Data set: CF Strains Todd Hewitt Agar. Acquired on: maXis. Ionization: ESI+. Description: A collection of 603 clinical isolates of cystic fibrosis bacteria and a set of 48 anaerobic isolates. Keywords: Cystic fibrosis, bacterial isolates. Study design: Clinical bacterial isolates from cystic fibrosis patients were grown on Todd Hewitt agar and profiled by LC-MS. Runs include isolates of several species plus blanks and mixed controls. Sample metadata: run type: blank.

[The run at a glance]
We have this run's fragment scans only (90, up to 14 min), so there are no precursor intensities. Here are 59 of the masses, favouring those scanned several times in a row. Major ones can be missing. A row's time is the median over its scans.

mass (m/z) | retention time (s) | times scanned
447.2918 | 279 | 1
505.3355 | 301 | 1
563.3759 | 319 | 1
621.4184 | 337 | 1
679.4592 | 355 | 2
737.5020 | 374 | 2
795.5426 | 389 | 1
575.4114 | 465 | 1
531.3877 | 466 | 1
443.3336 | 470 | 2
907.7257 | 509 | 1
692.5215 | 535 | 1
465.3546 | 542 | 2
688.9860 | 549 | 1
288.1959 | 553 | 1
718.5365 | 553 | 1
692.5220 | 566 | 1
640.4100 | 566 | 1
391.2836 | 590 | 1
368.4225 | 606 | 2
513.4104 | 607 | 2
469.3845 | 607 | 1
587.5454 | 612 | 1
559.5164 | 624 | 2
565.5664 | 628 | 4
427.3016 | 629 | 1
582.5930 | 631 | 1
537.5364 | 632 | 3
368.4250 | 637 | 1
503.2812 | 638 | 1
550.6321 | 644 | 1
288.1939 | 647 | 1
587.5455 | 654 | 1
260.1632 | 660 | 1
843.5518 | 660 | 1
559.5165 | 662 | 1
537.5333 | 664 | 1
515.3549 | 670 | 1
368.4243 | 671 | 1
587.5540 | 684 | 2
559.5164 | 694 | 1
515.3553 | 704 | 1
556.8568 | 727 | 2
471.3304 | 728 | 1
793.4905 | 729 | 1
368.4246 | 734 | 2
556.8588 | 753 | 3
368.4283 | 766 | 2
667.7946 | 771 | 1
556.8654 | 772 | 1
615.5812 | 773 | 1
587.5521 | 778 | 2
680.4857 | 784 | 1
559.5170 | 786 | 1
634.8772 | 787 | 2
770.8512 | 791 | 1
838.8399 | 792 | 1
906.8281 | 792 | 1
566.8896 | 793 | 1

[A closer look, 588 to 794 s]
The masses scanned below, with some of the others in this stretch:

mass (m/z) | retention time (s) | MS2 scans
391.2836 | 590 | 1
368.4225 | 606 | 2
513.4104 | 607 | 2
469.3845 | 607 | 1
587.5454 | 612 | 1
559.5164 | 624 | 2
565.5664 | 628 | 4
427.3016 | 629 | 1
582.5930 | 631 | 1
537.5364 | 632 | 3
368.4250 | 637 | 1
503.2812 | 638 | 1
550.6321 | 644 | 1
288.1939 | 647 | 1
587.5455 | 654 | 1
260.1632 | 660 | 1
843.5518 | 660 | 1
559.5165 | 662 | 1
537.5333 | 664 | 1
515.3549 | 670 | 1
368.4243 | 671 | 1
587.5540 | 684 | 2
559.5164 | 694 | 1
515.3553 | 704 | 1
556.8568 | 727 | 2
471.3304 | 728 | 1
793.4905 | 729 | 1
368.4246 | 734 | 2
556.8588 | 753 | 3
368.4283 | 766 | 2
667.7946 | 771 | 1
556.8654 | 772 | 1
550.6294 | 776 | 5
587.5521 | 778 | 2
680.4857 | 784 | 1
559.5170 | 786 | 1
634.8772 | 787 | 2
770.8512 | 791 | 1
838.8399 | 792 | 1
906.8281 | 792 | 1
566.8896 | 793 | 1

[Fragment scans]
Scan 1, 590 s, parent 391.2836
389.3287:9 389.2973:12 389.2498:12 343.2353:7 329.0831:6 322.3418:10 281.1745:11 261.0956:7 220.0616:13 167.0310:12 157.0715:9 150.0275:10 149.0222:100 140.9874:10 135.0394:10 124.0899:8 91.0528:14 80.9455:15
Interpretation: C24H39O4+; most likely C24H38O4 as [M+H]+. No structure assigned. Class: Benzene and substituted derivatives.
Assigned peaks: 91.0528: C7H7+; 149.0222: C8H5O3+; 281.1745: C16H25O4+

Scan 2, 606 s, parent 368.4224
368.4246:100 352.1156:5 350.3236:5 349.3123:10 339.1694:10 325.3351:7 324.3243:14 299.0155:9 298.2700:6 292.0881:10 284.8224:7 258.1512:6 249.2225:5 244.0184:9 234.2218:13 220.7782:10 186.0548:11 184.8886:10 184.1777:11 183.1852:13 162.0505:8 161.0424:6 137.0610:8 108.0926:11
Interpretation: Ion formula probably C25H54N+. A better scan would help confirm this.

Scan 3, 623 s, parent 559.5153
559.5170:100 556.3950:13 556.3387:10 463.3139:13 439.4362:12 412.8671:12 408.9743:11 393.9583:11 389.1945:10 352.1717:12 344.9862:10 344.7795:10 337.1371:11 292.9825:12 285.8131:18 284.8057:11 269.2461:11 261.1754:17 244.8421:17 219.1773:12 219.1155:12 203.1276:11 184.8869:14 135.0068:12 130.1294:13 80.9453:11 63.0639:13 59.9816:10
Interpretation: Ion formula probably C34H68N2NaO2+. Another ion of the same compound would help confirm this.

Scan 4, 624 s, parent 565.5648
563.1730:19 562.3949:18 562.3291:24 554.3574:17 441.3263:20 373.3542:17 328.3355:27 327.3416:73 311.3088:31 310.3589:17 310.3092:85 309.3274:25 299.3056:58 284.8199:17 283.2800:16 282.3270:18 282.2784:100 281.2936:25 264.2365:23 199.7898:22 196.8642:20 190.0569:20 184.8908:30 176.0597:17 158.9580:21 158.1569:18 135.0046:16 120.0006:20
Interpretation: Ion formula probably C36H73N2O2+. Much of the strong signal is not assigned to this ion.

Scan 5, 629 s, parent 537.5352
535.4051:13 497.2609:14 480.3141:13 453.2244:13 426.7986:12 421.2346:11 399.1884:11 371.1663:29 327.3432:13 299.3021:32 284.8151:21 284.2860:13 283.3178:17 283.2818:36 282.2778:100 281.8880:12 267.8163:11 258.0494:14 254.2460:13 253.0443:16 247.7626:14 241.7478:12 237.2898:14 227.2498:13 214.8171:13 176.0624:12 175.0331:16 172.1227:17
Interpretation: Ion formula probably C34H69N2O2+. Much of the strong signal is not assigned to this ion.

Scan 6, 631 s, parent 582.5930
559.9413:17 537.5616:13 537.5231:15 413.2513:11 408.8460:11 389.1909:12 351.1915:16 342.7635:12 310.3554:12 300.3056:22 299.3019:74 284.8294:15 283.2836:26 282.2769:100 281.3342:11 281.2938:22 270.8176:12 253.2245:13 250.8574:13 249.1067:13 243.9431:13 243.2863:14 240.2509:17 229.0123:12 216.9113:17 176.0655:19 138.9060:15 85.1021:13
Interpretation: The ion is C36H76N3O2+. Another ion of the same compound would help confirm this. Much of the strong signal is not assigned to this ion.

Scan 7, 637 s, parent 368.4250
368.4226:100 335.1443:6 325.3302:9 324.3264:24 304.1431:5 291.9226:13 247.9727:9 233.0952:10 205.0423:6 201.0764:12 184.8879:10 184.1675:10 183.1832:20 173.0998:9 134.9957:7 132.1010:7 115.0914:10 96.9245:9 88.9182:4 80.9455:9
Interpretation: Ion formula probably C25H54N+. A better scan would help confirm this.

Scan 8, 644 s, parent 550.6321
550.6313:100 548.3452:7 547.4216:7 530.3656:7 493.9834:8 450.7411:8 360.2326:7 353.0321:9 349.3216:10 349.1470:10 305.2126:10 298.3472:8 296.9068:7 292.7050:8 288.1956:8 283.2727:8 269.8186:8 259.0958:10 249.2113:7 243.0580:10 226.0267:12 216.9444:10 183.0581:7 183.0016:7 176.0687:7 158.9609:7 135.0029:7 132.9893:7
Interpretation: Ion formula probably C38H80N+. A better scan would help confirm this.

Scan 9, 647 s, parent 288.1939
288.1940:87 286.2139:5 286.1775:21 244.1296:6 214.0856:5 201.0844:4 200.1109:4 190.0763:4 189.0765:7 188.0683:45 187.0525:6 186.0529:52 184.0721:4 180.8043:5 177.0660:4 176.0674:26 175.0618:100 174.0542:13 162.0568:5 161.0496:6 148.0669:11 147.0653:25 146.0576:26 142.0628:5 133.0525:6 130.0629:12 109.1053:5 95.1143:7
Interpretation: The ion is C18H26NO2+. A better scan would help confirm this.

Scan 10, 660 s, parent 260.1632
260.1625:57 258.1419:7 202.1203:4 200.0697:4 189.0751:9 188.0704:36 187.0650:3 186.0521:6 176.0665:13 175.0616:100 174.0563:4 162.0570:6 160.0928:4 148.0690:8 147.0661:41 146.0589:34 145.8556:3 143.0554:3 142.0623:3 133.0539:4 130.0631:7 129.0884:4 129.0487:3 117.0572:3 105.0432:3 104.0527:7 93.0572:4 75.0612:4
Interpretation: [M+H]+ of C16H21NO2; probably 2-heptyl-3-hydroxy-4(1H)-Quinolone, CCCCCCCc1nc2ccccc2c(O)c1O or a near isomer. A better scan would help confirm this.
Assigned peaks: 146.0589: C9H8NO+; 188.0704: C11H10NO2+ (loss of C5H12); 260.1625: precursor
Ranked candidates for C16H21NO2 [M+H]+: 0.38 2-heptyl-3-hydroxy-4(1H)-Quinolone, CCCCCCCc1nc2ccccc2c(O)c1O; 0.62 something else

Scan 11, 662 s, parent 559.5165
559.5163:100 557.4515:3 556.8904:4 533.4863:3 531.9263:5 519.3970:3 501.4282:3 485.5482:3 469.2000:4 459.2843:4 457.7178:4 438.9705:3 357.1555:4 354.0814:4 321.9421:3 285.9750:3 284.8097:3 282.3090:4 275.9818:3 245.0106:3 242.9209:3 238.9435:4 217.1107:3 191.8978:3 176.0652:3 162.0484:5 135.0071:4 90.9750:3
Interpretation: Ion formula probably C34H68N2NaO2+. Another ion of the same compound would help confirm this.

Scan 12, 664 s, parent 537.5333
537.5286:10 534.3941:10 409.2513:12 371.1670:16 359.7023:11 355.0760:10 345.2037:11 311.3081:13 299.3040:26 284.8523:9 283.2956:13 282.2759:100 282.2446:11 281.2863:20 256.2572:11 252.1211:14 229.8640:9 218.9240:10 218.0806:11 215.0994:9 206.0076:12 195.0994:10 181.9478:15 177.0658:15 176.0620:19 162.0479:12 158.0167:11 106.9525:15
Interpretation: Ion formula probably C34H69N2O2+. A better scan would help confirm this.

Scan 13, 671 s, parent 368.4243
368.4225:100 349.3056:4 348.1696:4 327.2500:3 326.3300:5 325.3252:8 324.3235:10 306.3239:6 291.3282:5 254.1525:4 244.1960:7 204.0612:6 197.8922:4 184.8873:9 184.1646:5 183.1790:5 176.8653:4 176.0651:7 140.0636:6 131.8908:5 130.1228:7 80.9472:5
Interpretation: Ion formula probably C25H54N+. A better scan would help confirm this.

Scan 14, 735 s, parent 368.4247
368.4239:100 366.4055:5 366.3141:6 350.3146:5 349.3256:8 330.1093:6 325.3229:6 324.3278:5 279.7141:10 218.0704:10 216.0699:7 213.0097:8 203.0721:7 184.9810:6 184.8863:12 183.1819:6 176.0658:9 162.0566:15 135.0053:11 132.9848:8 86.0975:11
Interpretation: Ion formula probably C25H54N+. A better scan would help confirm this.

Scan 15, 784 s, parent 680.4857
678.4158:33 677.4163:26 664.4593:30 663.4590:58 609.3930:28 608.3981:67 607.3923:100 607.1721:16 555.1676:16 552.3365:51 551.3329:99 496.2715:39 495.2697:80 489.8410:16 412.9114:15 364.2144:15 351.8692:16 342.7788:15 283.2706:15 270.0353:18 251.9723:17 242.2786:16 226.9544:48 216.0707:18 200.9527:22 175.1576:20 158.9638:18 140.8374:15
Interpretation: Ion formula probably C42H67NO4P+. A better scan would help confirm this.

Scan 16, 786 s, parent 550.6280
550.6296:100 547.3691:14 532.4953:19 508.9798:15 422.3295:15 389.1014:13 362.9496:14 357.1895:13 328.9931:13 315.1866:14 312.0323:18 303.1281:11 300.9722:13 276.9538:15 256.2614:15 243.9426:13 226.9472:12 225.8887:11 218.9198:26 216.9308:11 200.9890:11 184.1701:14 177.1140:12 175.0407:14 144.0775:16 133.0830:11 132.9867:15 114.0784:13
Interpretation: Ion formula probably C38H80N+. Much of the strong signal is not assigned to this ion.

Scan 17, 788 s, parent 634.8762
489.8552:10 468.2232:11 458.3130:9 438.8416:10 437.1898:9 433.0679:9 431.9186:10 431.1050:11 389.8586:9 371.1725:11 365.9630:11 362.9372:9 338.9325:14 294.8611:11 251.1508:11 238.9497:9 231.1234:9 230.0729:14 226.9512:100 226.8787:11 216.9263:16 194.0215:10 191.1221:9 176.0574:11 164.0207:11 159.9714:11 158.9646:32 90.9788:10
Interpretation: Likely salt cluster ion. A better scan would help confirm this.

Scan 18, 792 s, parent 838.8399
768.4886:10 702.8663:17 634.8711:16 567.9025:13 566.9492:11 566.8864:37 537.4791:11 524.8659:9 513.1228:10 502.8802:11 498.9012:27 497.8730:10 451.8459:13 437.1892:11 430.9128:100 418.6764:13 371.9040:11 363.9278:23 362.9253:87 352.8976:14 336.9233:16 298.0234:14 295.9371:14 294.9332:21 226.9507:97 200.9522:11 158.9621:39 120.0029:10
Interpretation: Likely salt cluster ion. A better scan would help confirm this.

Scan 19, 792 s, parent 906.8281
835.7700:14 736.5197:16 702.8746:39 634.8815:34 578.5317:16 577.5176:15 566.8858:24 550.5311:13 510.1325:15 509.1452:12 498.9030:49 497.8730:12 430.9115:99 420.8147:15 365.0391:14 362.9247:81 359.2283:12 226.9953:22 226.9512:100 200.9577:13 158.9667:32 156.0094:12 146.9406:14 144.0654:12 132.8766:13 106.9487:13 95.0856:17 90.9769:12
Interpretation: Unassigned.

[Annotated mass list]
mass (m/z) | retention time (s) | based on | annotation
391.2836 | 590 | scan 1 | probably C24H38O4 [M+H]+
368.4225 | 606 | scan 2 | tentatively C25H54N+
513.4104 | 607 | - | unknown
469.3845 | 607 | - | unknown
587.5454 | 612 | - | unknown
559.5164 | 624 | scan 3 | tentatively C34H68N2NaO2+
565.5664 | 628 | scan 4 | tentatively C36H73N2O2+ (the spectrum may be mixed)
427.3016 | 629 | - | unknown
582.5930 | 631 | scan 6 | probably C36H76N3O2+ (the spectrum may be mixed)
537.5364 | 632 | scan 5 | tentatively C34H69N2O2+ (the spectrum may be mixed)
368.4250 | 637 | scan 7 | tentatively C25H54N+
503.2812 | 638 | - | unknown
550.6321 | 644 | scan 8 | tentatively C38H80N+
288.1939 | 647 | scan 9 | probably C18H26NO2+
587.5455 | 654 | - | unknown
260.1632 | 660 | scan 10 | likely 2-heptyl-3-hydroxy-4(1H)-Quinolone or an isomer, C16H21NO2 [M+H]+
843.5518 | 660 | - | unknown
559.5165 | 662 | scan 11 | tentatively C34H68N2NaO2+
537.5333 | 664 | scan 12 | tentatively C34H69N2O2+
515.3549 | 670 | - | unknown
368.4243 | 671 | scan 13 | tentatively C25H54N+
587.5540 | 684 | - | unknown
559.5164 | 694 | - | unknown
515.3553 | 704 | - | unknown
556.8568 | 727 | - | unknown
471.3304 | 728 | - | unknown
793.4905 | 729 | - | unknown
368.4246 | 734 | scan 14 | tentatively C25H54N+
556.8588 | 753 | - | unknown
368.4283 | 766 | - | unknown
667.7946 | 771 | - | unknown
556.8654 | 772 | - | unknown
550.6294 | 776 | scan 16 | tentatively C38H80N+ (the spectrum may be mixed)
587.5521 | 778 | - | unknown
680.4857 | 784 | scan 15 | tentatively C42H67NO4P+
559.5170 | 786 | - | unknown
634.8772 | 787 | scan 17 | probably a salt cluster ion
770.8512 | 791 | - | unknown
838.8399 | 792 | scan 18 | probably a salt cluster ion
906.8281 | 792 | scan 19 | unknown
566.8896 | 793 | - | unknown